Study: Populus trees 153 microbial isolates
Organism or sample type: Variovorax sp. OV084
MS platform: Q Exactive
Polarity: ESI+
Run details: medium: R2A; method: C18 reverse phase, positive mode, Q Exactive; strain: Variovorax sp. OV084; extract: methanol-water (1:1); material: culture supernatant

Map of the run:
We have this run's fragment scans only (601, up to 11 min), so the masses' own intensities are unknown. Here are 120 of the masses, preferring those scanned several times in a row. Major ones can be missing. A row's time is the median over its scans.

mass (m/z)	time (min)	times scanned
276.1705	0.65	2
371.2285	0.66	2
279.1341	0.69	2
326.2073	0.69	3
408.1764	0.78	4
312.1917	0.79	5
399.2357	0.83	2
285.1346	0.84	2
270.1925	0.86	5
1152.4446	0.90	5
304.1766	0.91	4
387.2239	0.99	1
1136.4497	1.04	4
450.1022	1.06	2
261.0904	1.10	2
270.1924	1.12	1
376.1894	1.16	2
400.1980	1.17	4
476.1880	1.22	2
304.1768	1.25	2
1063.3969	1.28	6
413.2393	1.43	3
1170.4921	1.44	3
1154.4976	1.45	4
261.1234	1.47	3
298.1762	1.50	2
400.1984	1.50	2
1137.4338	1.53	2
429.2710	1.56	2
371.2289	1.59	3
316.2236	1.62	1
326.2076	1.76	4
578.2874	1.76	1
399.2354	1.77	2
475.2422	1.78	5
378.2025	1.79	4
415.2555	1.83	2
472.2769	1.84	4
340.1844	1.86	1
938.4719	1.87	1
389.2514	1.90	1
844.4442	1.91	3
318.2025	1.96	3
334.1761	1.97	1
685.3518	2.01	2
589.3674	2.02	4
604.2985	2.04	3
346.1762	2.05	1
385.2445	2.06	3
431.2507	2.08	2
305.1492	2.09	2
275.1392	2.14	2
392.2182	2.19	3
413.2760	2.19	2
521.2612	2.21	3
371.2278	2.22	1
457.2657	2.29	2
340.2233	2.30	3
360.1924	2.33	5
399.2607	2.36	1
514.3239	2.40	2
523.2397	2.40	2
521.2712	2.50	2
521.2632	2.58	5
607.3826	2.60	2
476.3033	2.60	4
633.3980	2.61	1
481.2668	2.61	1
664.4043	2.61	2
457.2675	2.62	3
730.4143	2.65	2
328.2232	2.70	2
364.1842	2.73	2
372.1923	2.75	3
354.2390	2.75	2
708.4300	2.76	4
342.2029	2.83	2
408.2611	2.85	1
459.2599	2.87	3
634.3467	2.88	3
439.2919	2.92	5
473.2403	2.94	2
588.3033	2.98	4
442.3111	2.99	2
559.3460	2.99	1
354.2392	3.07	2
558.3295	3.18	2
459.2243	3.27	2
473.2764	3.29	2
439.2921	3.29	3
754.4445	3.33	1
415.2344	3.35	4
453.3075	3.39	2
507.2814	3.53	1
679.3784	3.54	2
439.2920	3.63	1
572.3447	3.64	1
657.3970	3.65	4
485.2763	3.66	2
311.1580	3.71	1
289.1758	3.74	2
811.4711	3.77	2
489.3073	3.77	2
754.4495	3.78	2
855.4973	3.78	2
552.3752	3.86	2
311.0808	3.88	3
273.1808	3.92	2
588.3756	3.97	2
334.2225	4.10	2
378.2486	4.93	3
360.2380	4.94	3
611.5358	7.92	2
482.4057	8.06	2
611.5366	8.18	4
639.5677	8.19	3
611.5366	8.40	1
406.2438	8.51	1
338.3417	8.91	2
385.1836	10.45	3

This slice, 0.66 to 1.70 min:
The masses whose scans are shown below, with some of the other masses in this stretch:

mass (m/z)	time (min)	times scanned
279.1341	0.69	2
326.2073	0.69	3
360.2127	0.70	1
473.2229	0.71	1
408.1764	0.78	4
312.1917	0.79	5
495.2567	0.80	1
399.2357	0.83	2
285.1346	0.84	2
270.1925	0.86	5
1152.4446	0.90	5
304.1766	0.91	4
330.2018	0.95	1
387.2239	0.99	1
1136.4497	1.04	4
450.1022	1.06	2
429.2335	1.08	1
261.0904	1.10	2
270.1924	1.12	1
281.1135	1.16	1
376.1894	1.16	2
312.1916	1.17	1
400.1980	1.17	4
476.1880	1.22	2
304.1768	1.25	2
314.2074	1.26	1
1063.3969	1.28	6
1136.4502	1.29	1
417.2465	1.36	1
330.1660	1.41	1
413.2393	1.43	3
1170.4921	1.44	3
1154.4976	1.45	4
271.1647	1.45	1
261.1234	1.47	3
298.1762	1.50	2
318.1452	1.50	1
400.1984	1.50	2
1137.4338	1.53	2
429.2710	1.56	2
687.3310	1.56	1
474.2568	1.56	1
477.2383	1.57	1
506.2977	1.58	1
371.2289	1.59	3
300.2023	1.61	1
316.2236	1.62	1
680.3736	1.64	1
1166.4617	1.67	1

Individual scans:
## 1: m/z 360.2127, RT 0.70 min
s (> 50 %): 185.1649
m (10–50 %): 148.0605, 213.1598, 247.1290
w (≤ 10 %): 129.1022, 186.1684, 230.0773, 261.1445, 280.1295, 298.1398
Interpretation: Ion C16H30N3O6+, likely [M+H]+ of C16H29N3O6; structure open. Confidence 0.98. Likely class: Polypeptides.
Possible structures for C16H29N3O6 [M+H]+ (probability):
- 7% Leu-Val-Glu, CC(C)CC(N)C(=O)NC(C(=O)NC(CCC(=O)O)C(=O)O)C(C)C
- 5% Ile-Val-Glu, CCC(C)C(N)C(=O)NC(C(=O)NC(CCC(=O)O)C(=O)O)C(C)C
- 88% something else
Fragment ions:
- 298.1398 = C13H20N3O5+
- 280.1295 = C13H18N3O4+
- 261.1445 = C11H21N2O5+ (loss of C5H9NO)
- 247.1290 = C10H19N2O5+
- 230.0773 = C8H12N3O5+
- 213.1598 = C11H21N2O2+
- 185.1649 = C10H21N2O+
- 148.0605 = C5H10NO4+

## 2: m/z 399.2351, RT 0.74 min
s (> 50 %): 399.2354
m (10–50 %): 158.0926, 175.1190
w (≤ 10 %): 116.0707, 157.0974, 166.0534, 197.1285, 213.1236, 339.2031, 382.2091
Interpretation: Ion C17H31N6O5+, likely [M+H]+ of C17H30N6O5; structure open. This scan alone may not settle the call. Confidence 0.92.
Fragment ions:
- 399.2354 = C17H31N6O5+ (precursor)
- 382.2091 = C17H28N5O5+ (loss of NH3)
- 339.2031 = C16H27N4O4+ (loss of CH4N2O)
- 213.1236 = C10H17N2O3+
- 197.1285 = C10H17N2O2+
- 175.1190 = C6H15N4O2+
- 166.0534 = C11H6N2+•
- 158.0926 = C6H12N3O2+
- 157.0974 = C7H13N2O2+
- 116.0707 = C5H10NO2+

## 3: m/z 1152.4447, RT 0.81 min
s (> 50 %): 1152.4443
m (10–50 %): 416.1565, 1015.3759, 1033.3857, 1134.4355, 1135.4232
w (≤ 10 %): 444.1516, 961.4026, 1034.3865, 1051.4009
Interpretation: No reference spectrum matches. No confident formula. Neutral losses: H2O to 1134.4355.

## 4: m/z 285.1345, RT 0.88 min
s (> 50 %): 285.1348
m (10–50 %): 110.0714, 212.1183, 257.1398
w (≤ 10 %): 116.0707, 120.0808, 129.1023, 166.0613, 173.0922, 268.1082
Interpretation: [M+H]+ of C15H16N4O2; a weak lead is CYCLO(-HIS-PHE), O=C1NC(Cc2cnc[nH]2)C(=O)NC1Cc1ccccc1 or something close to it. Confidence 0.64. Likely class: Carboxylic acids and derivatives.
Fragment ions:
- 285.1348 = C15H17N4O2+ (precursor)
- 268.1082 = C15H14N3O2+ (loss of NH3)
- 257.1398 = C14H17N4O+ (loss of CO)
- 212.1183 = C13H14N3+ (loss of C2H3NO2)
- 166.0613 = C7H8N3O2+
- 120.0808 = C8H10N+
- 116.0707 = C5H10NO2+
- 110.0714 = C5H8N3+

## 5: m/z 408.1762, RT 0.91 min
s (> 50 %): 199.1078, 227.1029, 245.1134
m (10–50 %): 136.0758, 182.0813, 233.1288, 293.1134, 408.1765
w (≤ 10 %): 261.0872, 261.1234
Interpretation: [M+H]+ of C19H25N3O7; a weak lead is Pro-Glu-Tyr, O=C(O)CCC(NC(=O)C1CCCN1)C(=O)NC(Cc1ccc(O)cc1)C(=O)O or something close to it. Confidence 0.52.
Possible structures for C19H25N3O7 [M+H]+ (probability):
- 30% Pro-Glu-Tyr, O=C(O)CCC(NC(=O)C1CCCN1)C(=O)NC(Cc1ccc(O)cc1)C(=O)O
- 70% something else
Fragment ions:
- 408.1765 = C19H26N3O7+ (precursor)
- 293.1134 = C14H17N2O5+
- 261.1234 = C14H17N2O3+
- 261.0872 = C13H13N2O4+
- 245.1134 = C10H17N2O5+
- 233.1288 = C13H17N2O2+
- 227.1029 = C10H15N2O4+
- 199.1078 = C9H15N2O3+
- 182.0813 = C9H12NO3+
- 136.0758 = C8H10NO+

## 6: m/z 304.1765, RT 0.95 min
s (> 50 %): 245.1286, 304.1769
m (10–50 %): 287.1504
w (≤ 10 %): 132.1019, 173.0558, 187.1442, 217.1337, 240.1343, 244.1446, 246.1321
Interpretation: [M+H]+ of C15H21N5O2; a weak lead is N=C(N)NCCCC1NC(=O)C(Cc2ccccc2)NC1=O or something close to it. Confidence 0.63. Likely class: Carboxylic acids and derivatives.
Fragment ions:
- 304.1769 = C15H22N5O2+ (precursor)
- 287.1504 = C15H19N4O2+ (loss of NH3)
- 245.1286 = C14H17N2O2+ (loss of CH5N3)
- 244.1446 = C14H18N3O+ (loss of CH4N2O)
- 217.1337 = C13H17N2O+ (loss of C2H5N3O)
- 187.1442 = C9H19N2O2+
- 132.1019 = C6H14NO2+

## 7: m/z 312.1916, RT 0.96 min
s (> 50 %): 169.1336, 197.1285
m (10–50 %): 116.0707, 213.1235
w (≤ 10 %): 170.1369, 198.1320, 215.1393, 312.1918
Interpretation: [M+H]+ of C15H25N3O4; a weak lead is Pro-Val-Pro, CC(C)C(NC(=O)C1CCCN1)C(=O)N1CCCC1C(=O)O or something close to it. Confidence 0.52. Likely class: Carboxylic acids and derivatives.
Possible structures for C15H25N3O4 [M+H]+ (probability):
- 42% Pro-Val-Pro, CC(C)C(NC(=O)C1CCCN1)C(=O)N1CCCC1C(=O)O
- 11% Val-pro-pro, CC(C)C(N)C(=O)N1CCCC1C(=O)N1CCCC1C(=O)O
- 47% something else
Fragment ions:
- 312.1918 = C15H26N3O4+ (precursor)
- 215.1393 = C10H19N2O3+ (loss of C5H7NO)
- 213.1235 = C10H17N2O3+ (loss of C5H9NO)
- 197.1285 = C10H17N2O2+
- 169.1336 = C9H17N2O+
- 116.0707 = C5H10NO2+

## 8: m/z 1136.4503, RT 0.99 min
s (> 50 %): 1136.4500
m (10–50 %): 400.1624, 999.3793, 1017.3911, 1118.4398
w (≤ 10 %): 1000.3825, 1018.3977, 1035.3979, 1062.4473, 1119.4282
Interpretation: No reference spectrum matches. No confident formula. Neutral losses: H2O to 1118.4398, C2H2O3 to 1062.4473.

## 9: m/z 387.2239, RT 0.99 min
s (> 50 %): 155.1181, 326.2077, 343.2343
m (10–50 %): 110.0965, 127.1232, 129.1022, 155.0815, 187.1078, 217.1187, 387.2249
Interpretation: Ion C17H31N4O6+, likely [M+H]+ of C17H30N4O6; structure open. Confidence 0.90.
Fragment ions:
- 387.2249 = C17H31N4O6+ (precursor)
- 343.2343 = C16H31N4O4+ (loss of CO2)
- 326.2077 = C16H28N3O4+ (loss of CH3NO2)
- 217.1187 = C9H17N2O4+
- 187.1078 = C8H15N2O3+
- 155.1181 = C8H15N2O+
- 155.0815 = C7H11N2O2+
- 127.1232 = C7H15N2+
- 110.0965 = C7H12N+

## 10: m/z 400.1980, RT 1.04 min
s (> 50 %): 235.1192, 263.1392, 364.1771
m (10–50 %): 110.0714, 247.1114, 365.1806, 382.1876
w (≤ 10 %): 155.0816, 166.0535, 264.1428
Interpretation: [M+H]+ of C20H25N5O4; a weak lead is NC(Cc1cnc[nH]1)C(=O)N1CCCC1C(=O)NC(Cc1ccccc1)C(=O)O or something close to it. Confidence 0.63. Likely class: Polypeptides.
Fragment ions:
- 382.1876 = C20H24N5O3+ (loss of H2O)
- 364.1771 = C20H22N5O2+ (loss of 2 H2O)
- 263.1392 = C14H19N2O3+
- 235.1192 = C11H15N4O2+
- 155.0816 = C7H11N2O2+
- 110.0714 = C5H8N3+

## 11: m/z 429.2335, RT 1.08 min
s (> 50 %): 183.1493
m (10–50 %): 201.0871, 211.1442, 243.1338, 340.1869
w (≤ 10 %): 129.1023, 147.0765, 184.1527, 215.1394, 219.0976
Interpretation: Ion C19H33N4O7+, likely [M+H]+ of C19H32N4O7; structure open. Confidence 0.73.
Fragment ions:
- 340.1869 = C16H26N3O5+ (loss of C3H7NO2)
- 243.1338 = C11H19N2O4+
- 219.0976 = C8H15N2O5+
- 215.1394 = C10H19N2O3+
- 211.1442 = C11H19N2O2+
- 201.0871 = C8H13N2O4+
- 183.1493 = C10H19N2O+
- 147.0765 = C5H11N2O3+

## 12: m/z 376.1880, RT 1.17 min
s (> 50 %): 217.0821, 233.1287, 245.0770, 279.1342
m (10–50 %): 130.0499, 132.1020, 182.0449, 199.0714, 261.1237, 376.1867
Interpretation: Best ion formula, uncertain: C19H26N3O5+. This scan alone may not settle the call. Confidence 0.69.
Fragment ions:
- 376.1867 = C19H26N3O5+ (precursor)
- 279.1342 = C14H19N2O4+ (loss of C5H7NO)
- 261.1237 = C14H17N2O3+
- 233.1287 = C13H17N2O2+
- 217.0821 = C8H13N2O5+
- 199.0714 = C8H11N2O4+
- 182.0449 = C8H8NO4+
- 132.1020 = C6H14NO2+
- 130.0499 = C5H8NO3+

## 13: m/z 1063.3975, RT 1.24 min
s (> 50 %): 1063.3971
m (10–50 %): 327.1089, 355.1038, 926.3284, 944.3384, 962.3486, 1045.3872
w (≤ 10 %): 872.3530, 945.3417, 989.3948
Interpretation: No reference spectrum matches. No confident formula. Neutral losses: H2O to 1045.3872, C2H2O3 to 989.3948.

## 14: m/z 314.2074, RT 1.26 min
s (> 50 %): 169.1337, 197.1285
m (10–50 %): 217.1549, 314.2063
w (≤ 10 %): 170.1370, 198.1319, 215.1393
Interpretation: Likely Pro-Val-Val, CC(C)C(NC(=O)C(NC(=O)C1CCCN1)C(C)C)C(=O)O or a close isomer (C15H27N3O4, [M+H]+). Confidence 0.79. Likely class: Polypeptides.
Fragment ions:
- 314.2063 = C15H28N3O4+ (precursor)
- 217.1549 = C10H21N2O3+ (loss of C5H7NO)
- 215.1393 = C10H19N2O3+ (loss of C5H9NO)
- 197.1285 = C10H17N2O2+
- 169.1337 = C9H17N2O+

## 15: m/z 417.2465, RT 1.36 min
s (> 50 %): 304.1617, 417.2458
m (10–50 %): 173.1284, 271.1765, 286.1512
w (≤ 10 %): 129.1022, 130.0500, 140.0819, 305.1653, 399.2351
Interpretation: Best ion formula, uncertain: C17H33N6O6+. Confidence 0.76.
Fragment ions:
- 417.2458 = C17H33N6O6+ (precursor)
- 399.2351 = C17H31N6O5+ (loss of H2O)
- 304.1617 = C11H22N5O5+
- 286.1512 = C11H20N5O4+
- 271.1765 = C12H23N4O3+
- 173.1284 = C8H17N2O2+
- 140.0819 = C6H10N3O+
- 130.0500 = C5H8NO3+

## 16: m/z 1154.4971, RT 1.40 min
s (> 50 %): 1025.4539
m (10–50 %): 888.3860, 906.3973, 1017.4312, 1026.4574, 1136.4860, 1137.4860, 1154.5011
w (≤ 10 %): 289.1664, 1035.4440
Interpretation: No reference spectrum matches. No confident formula. Neutral losses: H2O to 1136.4860, C5H7NO3 to 1025.4539.

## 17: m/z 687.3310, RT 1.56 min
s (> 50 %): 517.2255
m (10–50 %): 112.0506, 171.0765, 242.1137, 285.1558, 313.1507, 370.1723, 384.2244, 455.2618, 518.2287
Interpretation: Ion C28H47N8O12+, likely [M+H]+ of C28H46N8O12; structure open. Confidence 0.73.
Fragment ions:
- 517.2255 = C20H33N6O10+
- 285.1558 = C12H21N4O4+
- 242.1137 = C10H16N3O4+
- 171.0765 = C7H11N2O3+
- 112.0506 = C4H6N3O+

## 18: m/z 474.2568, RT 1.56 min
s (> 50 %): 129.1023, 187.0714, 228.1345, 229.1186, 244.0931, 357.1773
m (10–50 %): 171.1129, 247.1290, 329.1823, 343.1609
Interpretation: Best ion formula, uncertain: C20H36N5O8+. Confidence 0.80.
Fragment ions:
- 357.1773 = C15H25N4O6+
- 343.1609 = C14H23N4O6+
- 329.1823 = C14H25N4O5+
- 247.1290 = C10H19N2O5+
- 244.0931 = C9H14N3O5+
- 229.1186 = C10H17N2O4+
- 228.1345 = C10H18N3O3+
- 187.0714 = C7H11N2O4+
- 171.1129 = C8H15N2O2+

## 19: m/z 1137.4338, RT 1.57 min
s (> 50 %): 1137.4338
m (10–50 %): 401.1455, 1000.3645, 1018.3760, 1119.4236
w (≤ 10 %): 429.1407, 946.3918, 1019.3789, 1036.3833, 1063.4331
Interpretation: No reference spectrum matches. No confident formula. Neutral losses: H2O to 1119.4236, C2H2O3 to 1063.4331.

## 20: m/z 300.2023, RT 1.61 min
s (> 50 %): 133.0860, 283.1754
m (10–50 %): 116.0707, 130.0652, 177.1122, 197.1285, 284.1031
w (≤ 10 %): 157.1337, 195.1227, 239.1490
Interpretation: Likely Hexaethylene glycol, OCCOCCOCCOCCOCCOCCO or a close isomer (C12H26O7, [M+NH4]+). Confidence 0.71.
Possible structures for C12H26O7 [M+NH4]+ (probability):
- 47% Hexaethylene glycol, OCCOCCOCCOCCOCCOCCO
- 53% something else
Fragment ions:
- 283.1754 = C12H27O7+ (loss of NH3)
- 239.1490 = C10H23O6+ (loss of C2H7NO)
- 195.1227 = C8H19O5+
- 133.0860 = C6H13O3+

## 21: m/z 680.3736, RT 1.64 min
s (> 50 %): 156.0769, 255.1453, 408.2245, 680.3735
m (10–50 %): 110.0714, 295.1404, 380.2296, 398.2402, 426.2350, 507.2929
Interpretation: Ion C30H50N9O9+, likely [M+H]+ of C30H49N9O9; structure open. Confidence 0.75.
Fragment ions:
- 680.3735 = C30H50N9O9+ (precursor)
- 507.2929 = C24H39N6O6+
- 295.1404 = C13H19N4O4+
- 255.1453 = C11H19N4O3+
- 156.0769 = C6H10N3O2+
- 110.0714 = C5H8N3+

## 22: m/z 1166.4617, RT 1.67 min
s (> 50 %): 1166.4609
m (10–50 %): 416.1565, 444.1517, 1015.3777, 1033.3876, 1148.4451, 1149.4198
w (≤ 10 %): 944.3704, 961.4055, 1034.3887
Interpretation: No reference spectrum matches. No confident formula.

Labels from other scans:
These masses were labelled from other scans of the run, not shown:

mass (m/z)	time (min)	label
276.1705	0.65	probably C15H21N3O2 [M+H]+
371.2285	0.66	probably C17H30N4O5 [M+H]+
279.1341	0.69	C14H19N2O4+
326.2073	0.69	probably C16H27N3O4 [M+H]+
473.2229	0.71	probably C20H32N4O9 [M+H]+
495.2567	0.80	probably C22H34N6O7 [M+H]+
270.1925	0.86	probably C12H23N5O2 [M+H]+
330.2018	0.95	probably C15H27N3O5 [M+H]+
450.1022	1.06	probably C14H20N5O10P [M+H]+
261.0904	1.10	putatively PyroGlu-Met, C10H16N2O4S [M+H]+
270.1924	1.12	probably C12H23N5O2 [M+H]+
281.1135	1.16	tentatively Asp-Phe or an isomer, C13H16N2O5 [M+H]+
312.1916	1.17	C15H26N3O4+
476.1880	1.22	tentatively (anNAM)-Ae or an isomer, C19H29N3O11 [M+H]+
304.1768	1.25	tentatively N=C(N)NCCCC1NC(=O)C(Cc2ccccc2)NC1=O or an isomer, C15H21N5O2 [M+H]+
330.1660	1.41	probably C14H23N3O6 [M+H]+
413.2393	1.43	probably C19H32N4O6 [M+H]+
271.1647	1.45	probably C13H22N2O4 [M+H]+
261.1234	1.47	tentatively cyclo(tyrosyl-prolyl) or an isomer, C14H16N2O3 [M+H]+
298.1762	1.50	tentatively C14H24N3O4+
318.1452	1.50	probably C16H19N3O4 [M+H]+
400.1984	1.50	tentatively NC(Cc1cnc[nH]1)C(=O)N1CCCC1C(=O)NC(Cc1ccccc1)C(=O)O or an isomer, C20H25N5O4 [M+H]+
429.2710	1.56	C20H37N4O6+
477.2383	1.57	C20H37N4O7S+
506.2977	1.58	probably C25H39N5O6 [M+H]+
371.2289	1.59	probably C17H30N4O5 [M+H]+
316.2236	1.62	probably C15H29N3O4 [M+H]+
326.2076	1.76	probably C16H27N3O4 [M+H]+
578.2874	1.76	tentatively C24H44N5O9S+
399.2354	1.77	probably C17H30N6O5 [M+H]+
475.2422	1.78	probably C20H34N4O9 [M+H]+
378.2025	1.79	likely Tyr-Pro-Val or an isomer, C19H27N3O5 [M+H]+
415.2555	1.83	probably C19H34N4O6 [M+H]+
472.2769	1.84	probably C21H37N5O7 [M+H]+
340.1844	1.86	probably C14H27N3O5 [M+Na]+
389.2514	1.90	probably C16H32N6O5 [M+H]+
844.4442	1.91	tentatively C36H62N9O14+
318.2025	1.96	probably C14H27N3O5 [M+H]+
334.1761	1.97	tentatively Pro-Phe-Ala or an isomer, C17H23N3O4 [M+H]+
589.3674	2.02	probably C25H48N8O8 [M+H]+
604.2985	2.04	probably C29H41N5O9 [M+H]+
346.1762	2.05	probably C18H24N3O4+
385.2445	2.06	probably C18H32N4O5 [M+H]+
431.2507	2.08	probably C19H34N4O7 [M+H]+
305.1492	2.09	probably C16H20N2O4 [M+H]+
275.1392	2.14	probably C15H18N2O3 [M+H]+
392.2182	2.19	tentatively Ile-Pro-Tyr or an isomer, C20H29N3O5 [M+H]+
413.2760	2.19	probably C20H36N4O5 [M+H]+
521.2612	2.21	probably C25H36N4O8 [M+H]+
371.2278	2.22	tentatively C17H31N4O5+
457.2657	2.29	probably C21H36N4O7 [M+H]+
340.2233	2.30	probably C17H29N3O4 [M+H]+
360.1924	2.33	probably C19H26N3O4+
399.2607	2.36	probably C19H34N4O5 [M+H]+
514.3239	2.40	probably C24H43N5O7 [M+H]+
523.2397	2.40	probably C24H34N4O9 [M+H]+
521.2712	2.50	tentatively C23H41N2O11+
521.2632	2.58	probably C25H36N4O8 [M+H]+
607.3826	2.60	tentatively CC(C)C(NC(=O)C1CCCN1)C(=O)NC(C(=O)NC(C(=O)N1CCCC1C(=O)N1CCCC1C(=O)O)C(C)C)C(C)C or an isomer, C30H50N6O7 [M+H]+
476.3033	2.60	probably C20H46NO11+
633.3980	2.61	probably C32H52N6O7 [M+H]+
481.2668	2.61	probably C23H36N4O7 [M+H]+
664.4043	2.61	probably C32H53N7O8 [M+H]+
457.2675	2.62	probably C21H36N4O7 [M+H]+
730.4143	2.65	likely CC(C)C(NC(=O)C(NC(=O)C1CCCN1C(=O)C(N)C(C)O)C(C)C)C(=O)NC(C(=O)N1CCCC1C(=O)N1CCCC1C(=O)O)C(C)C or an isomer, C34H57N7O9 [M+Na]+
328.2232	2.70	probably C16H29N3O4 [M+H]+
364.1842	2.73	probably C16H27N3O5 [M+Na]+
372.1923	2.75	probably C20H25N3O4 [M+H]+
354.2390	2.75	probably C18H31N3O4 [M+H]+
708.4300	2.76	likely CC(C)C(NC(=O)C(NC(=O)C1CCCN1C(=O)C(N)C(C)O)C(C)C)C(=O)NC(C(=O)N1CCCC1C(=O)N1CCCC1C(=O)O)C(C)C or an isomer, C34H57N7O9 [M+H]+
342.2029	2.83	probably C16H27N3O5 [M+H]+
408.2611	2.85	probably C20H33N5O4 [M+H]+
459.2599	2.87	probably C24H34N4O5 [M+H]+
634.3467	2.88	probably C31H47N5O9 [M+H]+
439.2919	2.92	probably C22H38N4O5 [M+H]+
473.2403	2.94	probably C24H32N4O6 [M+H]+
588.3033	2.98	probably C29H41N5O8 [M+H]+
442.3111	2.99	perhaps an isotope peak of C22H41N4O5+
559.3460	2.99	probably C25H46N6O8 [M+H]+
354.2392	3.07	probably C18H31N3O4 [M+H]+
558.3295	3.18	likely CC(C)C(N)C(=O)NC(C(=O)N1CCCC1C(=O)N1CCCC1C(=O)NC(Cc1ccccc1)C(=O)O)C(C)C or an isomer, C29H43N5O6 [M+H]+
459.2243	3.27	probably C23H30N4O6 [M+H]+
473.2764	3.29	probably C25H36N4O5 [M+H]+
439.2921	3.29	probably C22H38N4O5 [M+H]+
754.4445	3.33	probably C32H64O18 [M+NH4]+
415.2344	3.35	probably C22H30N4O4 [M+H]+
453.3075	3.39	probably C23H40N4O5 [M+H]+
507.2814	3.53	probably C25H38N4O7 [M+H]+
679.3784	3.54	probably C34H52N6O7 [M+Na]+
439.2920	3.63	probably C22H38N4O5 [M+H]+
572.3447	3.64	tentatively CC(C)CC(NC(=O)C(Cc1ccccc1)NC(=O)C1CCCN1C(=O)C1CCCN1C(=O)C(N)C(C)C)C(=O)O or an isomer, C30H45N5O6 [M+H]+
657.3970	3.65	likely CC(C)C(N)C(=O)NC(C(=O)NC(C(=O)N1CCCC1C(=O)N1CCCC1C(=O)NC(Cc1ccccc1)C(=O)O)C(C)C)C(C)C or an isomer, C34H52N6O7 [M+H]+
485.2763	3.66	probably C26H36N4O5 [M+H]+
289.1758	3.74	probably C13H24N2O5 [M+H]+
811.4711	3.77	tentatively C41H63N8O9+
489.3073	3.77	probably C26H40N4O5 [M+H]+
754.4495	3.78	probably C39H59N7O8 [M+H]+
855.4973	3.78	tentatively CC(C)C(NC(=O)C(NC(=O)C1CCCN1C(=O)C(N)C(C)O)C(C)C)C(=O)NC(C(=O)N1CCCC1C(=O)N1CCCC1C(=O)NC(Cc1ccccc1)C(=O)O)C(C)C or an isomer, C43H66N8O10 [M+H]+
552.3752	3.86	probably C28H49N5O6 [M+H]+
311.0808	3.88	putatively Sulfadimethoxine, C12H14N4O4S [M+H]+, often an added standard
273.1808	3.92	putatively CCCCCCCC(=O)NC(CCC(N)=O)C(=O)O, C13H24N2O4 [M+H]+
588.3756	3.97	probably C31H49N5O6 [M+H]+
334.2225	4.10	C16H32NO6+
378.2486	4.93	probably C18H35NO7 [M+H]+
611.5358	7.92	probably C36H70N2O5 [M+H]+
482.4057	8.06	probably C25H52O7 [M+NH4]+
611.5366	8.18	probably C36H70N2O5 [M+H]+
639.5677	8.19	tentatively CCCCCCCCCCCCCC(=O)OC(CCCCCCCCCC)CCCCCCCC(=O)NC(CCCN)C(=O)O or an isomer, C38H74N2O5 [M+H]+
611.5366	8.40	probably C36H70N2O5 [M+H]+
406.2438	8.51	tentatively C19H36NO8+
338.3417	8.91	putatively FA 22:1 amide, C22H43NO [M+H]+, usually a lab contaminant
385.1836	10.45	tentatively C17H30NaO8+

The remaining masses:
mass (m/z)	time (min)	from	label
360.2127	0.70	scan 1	probably C16H29N3O6 [M+H]+
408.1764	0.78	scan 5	tentatively Pro-Glu-Tyr or an isomer, C19H25N3O7 [M+H]+
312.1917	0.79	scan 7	tentatively Pro-Val-Pro or an isomer, C15H25N3O4 [M+H]+
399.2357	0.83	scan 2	probably C17H30N6O5 [M+H]+
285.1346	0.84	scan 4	tentatively CYCLO(-HIS-PHE) or an isomer, C15H16N4O2 [M+H]+
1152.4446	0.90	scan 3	no label
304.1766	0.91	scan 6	tentatively N=C(N)NCCCC1NC(=O)C(Cc2ccccc2)NC1=O or an isomer, C15H21N5O2 [M+H]+
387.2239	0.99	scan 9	probably C17H30N4O6 [M+H]+
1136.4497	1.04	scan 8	no label
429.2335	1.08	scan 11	probably C19H32N4O7 [M+H]+
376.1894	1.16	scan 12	tentatively C19H26N3O5+
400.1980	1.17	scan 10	tentatively NC(Cc1cnc[nH]1)C(=O)N1CCCC1C(=O)NC(Cc1ccccc1)C(=O)O or an isomer, C20H25N5O4 [M+H]+
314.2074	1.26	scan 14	likely Pro-Val-Val or an isomer, C15H27N3O4 [M+H]+
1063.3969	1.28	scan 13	no label
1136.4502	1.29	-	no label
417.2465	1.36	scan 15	tentatively C17H33N6O6+
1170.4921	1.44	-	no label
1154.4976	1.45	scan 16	no label
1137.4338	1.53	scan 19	no label
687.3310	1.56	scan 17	probably C28H46N8O12 [M+H]+
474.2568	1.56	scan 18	tentatively C20H36N5O8+
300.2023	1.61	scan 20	likely Hexaethylene glycol or an isomer, C12H26O7 [M+NH4]+, usually a lab contaminant
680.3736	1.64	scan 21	probably C30H49N9O9 [M+H]+
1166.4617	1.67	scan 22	no label
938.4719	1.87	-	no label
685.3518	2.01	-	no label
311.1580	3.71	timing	probably [M+Na]+ of the molecule that gives 289.1758 (C13H24N2O5)
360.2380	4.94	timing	probably [M+H-H2O]+ of the molecule that gives 378.2486 (C18H35NO7)

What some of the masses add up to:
- At 3.74 min, 2 masses probably come from one molecule, C13H24N2O5: 289.1758 [M+H]+ and 311.1580 [M+Na]+.
- At 4.93 min, 2 masses probably come from one molecule, C18H35NO7: 378.2486 [M+H]+ and 360.2380 [M+H-H2O]+.